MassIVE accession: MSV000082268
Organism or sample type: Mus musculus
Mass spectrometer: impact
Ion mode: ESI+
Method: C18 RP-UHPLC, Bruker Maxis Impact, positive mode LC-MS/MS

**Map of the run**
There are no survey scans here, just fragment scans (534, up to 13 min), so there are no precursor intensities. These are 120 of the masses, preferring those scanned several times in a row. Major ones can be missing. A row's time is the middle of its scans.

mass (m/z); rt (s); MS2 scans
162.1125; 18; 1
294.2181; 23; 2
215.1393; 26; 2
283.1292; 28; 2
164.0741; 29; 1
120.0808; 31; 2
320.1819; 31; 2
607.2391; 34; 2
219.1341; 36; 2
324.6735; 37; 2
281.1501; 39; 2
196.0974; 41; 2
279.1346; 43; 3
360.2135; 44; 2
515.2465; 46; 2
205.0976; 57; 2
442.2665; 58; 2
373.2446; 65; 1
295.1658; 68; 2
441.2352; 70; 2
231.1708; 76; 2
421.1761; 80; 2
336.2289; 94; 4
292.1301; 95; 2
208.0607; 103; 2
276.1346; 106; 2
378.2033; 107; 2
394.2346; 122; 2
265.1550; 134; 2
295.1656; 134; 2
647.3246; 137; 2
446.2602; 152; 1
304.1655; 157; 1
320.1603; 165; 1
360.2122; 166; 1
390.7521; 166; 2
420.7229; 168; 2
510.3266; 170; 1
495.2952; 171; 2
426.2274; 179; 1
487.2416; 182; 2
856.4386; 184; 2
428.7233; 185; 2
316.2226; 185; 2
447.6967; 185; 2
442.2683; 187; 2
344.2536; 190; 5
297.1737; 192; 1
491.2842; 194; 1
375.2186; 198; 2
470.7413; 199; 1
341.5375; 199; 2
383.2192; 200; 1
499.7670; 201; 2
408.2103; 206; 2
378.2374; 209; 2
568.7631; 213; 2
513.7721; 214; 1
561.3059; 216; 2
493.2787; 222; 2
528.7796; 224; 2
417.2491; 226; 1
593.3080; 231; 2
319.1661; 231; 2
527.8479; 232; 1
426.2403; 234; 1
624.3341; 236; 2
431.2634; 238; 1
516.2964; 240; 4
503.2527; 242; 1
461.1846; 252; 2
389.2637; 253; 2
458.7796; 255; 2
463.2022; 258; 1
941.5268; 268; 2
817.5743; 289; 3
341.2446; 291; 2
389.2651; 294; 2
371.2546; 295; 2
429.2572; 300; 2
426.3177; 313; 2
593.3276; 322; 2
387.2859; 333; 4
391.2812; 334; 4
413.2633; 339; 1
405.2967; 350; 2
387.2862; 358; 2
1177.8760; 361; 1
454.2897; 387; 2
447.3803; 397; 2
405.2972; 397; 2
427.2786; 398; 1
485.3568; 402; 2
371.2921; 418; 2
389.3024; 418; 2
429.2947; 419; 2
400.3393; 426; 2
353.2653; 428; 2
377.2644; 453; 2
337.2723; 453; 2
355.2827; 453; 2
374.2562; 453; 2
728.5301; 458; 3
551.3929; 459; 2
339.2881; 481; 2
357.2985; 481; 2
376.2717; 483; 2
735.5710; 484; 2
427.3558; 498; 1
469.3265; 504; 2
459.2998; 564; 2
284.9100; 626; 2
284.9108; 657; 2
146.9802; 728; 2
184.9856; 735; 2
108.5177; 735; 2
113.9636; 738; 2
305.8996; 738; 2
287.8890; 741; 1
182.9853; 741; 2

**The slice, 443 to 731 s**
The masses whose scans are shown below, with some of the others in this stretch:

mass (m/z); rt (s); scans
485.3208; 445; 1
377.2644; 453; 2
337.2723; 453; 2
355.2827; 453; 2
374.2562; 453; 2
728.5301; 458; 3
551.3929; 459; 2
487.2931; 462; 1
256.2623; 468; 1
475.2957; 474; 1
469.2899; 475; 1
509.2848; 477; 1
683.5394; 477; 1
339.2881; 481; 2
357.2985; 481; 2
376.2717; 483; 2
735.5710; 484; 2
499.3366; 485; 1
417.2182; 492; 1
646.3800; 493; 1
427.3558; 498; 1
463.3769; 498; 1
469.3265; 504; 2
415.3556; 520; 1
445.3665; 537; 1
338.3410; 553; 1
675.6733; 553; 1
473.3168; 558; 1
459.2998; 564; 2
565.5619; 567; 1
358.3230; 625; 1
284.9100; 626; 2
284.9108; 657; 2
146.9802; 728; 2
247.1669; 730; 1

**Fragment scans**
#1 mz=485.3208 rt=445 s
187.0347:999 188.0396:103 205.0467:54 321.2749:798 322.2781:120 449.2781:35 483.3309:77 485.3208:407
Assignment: Best ion formula, uncertain: C28H46NaO5+.
Peak assignments:
485.3208 C28H46NaO5+ (precursor)
187.0347 C9H8NaO3+

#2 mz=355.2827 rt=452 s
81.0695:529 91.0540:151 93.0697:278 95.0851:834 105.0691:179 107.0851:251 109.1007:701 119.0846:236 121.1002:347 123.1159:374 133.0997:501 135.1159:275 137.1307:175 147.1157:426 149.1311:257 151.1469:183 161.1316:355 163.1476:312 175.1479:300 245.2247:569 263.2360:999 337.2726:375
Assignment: Ion C21H39O4+, likely [M+H]+ of C21H38O4; structure open.
Peak assignments:
337.2726 C21H37O3+ (H2O lost)
263.2360 C18H31O+ (C3H8O3 lost)
245.2247 C18H29+
175.1479 C13H19+
163.1476 C12H19+
161.1316 C12H17+
151.1469 C11H19+
149.1311 C11H17+
147.1157 C11H15+
137.1307 C10H17+
135.1159 C10H15+
133.0997 C10H13+
123.1159 C9H15+
121.1002 C9H13+
119.0846 C9H11+
109.1007 C8H13+
107.0851 C8H11+
105.0691 C8H9+
95.0851 C7H11+
93.0697 C7H9+
91.0540 C7H7+
81.0695 C6H9+

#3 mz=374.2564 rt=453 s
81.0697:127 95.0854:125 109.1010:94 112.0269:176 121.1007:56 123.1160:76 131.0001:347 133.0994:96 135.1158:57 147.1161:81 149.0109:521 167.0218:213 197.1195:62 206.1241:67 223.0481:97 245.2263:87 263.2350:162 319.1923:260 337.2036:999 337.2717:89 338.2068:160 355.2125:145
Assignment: Fragments with one fitting formula: 147.1161 C11H15+, 121.1007 C9H13+, 109.1010 C8H13+, 95.0854 C7H11+, 81.0697 C6H9+.

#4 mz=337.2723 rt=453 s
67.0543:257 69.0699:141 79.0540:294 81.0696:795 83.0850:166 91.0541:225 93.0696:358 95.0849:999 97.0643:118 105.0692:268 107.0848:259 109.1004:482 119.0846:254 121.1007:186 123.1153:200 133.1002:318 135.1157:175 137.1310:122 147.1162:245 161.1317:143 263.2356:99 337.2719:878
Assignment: Comes out with scan 2, and together they fit one molecule, C21H38O4, as [M+H]+ there and [M+H-H2O]+ here. Tentatively the lipid MG 18:2 (C21H38O4, [M+H-H2O]+).
Peak assignments:
337.2719 C21H37O3+ (precursor)
263.2356 C18H31O+ (C3H6O2 lost)
161.1317 C12H17+
147.1162 C11H15+
137.1310 C10H17+
135.1157 C10H15+
133.1002 C10H13+
123.1153 C9H15+
121.1007 C9H13+
119.0846 C9H11+
109.1004 C8H13+
107.0848 C8H11+
105.0692 C8H9+
97.0643 C6H9O+
95.0849 C7H11+
93.0696 C7H9+
91.0541 C7H7+
83.0850 C6H11+
81.0696 C6H9+
79.0540 C6H7+
69.0699 C5H9+
67.0543 C5H7+

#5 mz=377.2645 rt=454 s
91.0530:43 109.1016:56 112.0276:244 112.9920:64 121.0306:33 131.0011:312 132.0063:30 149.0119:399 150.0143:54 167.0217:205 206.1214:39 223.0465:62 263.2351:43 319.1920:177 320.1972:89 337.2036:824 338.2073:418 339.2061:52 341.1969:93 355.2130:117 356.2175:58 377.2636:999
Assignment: Appears at about the same time as scan 2, and together they fit one molecule, C21H38O4, as [M+H]+ there and [M+Na]+ here. The ion is then C21H38NaO4+.

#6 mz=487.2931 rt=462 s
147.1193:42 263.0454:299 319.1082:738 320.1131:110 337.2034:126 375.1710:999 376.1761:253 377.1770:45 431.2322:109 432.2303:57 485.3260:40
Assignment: Tentatively CC(C)(C)c1cc2c(c(C(C)(C)C)c1)OP(=O)(O)Oc1c(cc(C(C)(C)C)cc1C(C)(C)C)C2 (C29H43O4P, [M+H]+). Class: Organic phosphoric acids and derivatives.
Structure candidates for C29H43O4P [M+H]+, most likely first:
CC(C)(C)c1cc2c(c(C(C)(C)C)c1)OP(=O)(O)Oc1c(cc(C(C)(C)C)cc1C(C)(C)C)C2, p=0.52
CC(C)(C)c1ccc2c(C(C)(C)C)c1Cc1c(C(C)(C)C)ccc(c1C(C)(C)C)OP(=O)(O)O2, p=0.04
COP1(=O)Oc2c(cc(C(C)(C)C)cc2C(C)(C)C)-c2cc(C(C)(C)C)cc(C(C)(C)C)c2O1, p=0.04
CC(C)(C)c1cc2c(c(C(C)(C)C)c1)Cc1c(cc(C(C)(C)C)cc1C(C)(C)C)OP(=O)(O)O2, p=0.04
not listed, p=0.36
Peak assignments:
431.2322 C25H36O4P+ (C4H8 lost)
375.1710 C21H28O4P+
319.1082 C17H20O4P+

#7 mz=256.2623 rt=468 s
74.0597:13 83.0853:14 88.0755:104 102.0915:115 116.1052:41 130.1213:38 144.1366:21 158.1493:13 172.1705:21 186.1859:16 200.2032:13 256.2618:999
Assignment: Tentatively Palmitamide, CCCCCCCCCCCCCCCC(N)=O or a related isomer (C16H33NO, [M+H]+). Class: Fatty Acyls.
Structure candidates for C16H33NO [M+H]+, most likely first:
Palmitamide, CCCCCCCCCCCCCCCC(N)=O, p=0.48
N-methylpentadecanamide, CCCCCCCCCCCCCCC(=O)NC, p=0.05
not listed, p=0.47
Peak assignments:
256.2618 C16H34NO+ (precursor)
144.1366 C8H18NO+
130.1213 C7H16NO+
116.1052 C6H14NO+
102.0915 C5H12NO+
88.0755 C4H10NO+
83.0853 C6H11+
74.0597 C3H8NO+

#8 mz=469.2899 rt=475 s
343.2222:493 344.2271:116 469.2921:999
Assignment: Best ion formula, uncertain: C27H42NaO5+.

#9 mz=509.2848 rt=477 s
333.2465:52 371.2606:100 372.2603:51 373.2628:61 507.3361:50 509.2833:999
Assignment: Best ion formula, uncertain: C29H42NaO6+. This ion alone may not settle the call.

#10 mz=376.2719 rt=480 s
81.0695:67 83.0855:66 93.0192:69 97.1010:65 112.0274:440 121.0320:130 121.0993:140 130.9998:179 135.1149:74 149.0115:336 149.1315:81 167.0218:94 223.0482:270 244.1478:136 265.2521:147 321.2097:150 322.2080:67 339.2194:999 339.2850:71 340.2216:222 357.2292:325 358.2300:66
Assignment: Fragments with one fitting formula: 97.1010 C7H13+, 83.0855 C6H11+, 81.0695 C6H9+.

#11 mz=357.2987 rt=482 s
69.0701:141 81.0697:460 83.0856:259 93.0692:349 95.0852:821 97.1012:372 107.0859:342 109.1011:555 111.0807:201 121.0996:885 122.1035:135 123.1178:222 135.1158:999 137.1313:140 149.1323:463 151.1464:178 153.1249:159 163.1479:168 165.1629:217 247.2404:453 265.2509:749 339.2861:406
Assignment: [M+H]+ of MG 18:1, C21H40O4; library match, given at the level the spectrum supports. Belongs to monoacylglycerol.
Peak assignments:
339.2861 C21H39O3+ (H2O lost)
265.2509 C18H33O+ (C3H8O3 lost)
247.2404 C18H31+
165.1629 C12H21+
163.1479 C12H19+
153.1249 C10H17O+
151.1464 C11H19+
149.1323 C11H17+
137.1313 C10H17+
135.1158 C10H15+
121.0996 C9H13+
111.0807 C7H11O+
109.1011 C8H13+
107.0859 C8H11+
97.1012 C7H13+
95.0852 C7H11+
93.0692 C7H9+
83.0856 C6H11+
81.0697 C6H9+

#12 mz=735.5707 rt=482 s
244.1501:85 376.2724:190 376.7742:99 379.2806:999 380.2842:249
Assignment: Comes out with scan 11, and together they fit one molecule, C21H40O4, as [M+H]+ there and [2M+Na]+ here. That would make the ion C42H80NaO8+.

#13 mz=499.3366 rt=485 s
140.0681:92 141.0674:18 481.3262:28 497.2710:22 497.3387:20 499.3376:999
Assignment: Best ion formula, uncertain: C29H48NaO5+. A better scan would help confirm this.

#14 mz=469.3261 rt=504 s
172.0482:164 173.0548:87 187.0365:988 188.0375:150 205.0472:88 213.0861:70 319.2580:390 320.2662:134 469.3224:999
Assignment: Formula candidates: C23H50O7P+ 0.12.

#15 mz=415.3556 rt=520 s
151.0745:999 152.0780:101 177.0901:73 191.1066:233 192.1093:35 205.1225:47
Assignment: Ion C28H47O2+, likely [M+H]+ of C28H46O2; structure open. Class: Prenol lipids.
Structure candidates for C28H46O2 [M+H]+, most likely first:
CC(C)=CCCC(C)CCCC(C)CCCC1(C)CCc2cc(O)c(C)c(C)c2O1, p=0.19
CC(C)=CCCC(C)CCCC(C)CCCC1(C)CCc2c(C)c(O)cc(C)c2O1, p=0.13
not listed, p=0.68
Peak assignments:
205.1225 C13H17O2+
191.1066 C12H15O2+
177.0901 C11H13O2+
151.0745 C9H11O2+

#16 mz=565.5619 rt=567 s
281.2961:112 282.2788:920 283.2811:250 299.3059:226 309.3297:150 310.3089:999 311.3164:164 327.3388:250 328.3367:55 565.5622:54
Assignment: [M+H]+ of C36H72N2O2; probably N-[2-(hexadecanoylamino)ethyl]octadecanamide, CCCCCCCCCCCCCCCCCC(=O)NCCNC(=O)CCCCCCCCCCCCCCC or a near isomer. Class: Fatty Acyls.
Peak assignments:
565.5622 C36H73N2O2+ (precursor)
310.3089 C20H40NO+
299.3059 C18H39N2O+
282.2788 C18H36NO+
281.2961 C18H37N2+

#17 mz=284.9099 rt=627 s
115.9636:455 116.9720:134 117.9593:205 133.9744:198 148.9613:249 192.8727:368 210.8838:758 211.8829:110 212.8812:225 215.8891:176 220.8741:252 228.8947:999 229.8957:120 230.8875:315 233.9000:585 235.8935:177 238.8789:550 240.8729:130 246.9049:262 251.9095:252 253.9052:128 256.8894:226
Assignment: Likely inorganic or metal-containing ion.

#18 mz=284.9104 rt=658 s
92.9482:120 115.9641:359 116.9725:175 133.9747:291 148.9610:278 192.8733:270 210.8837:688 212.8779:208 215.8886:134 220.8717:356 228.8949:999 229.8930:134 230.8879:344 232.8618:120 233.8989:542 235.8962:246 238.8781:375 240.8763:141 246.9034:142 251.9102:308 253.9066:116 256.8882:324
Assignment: Likely inorganic or metal-containing ion.

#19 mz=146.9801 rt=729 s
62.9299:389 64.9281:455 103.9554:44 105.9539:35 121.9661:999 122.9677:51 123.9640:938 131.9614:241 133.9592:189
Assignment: Likely inorganic or metal-containing ion.

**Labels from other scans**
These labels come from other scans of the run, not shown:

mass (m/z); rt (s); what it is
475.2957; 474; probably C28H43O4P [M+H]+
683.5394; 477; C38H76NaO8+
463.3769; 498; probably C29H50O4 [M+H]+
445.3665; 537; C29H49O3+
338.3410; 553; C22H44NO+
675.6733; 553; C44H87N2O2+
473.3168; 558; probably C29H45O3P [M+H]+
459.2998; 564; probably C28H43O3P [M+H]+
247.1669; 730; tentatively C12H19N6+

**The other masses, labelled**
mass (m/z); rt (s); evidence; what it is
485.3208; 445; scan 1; tentatively C28H46NaO5+
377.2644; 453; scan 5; probably C21H38NaO4+ (the spectrum may be mixed)
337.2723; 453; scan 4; tentatively MG 18:2, C21H38O4 [M+H-H2O]+
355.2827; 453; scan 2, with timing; probably [M+H]+ of the molecule that gives 337.2723 (tentatively MG 18:2)
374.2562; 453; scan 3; unlabelled
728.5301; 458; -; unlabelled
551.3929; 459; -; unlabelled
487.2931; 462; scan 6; tentatively CC(C)(C)c1cc2c(c(C(C)(C)C)c1)OP(=O)(O)Oc1c(cc(C(C)(C)C)cc1C(C)(C)C)C2, C29H43O4P [M+H]+, usually a lab contaminant
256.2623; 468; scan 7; tentatively Palmitamide or an isomer, C16H33NO [M+H]+, usually a lab contaminant
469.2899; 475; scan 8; tentatively C27H42NaO5+
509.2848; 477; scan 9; tentatively C29H42NaO6+
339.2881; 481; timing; probably [M+H-H2O]+ of the molecule that gives 357.2985 (putatively MG 18:1)
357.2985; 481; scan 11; putatively MG 18:1, C21H40O4 [M+H]+
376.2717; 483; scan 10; unlabelled
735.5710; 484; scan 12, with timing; probably [2M+Na]+ of the molecule that gives 357.2985 (putatively MG 18:1)
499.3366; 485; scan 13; tentatively C29H48NaO5+
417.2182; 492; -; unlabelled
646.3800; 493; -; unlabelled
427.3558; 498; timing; probably [M+H-2H2O]+ of the molecule that gives 463.3769 (C29H50O4)
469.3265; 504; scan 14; unlabelled
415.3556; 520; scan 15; probably C28H46O2 [M+H]+
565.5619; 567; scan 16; likely N-[2-(hexadecanoylamino)ethyl]octadecanamide or an isomer, C36H72N2O2 [M+H]+, usually a lab contaminant
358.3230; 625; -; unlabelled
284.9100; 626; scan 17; probably an inorganic or metal-containing ion
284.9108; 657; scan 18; probably an inorganic or metal-containing ion
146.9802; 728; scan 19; probably an inorganic or metal-containing ion

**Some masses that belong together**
- At 453 s, 2 masses probably come from one molecule, tentatively MG 18:2 (C21H38O4): 337.2723 [M+H-H2O]+ and 355.2827 [M+H]+.
- At 481 s, 3 masses probably come from one molecule, putatively MG 18:1 (C21H40O4): 357.2985 [M+H]+, 339.2881 [M+H-H2O]+ and 735.5710 [2M+Na]+.
- At 498 s, 2 masses probably come from one molecule, C29H50O4: 463.3769 [M+H]+ and 427.3558 [M+H-2H2O]+.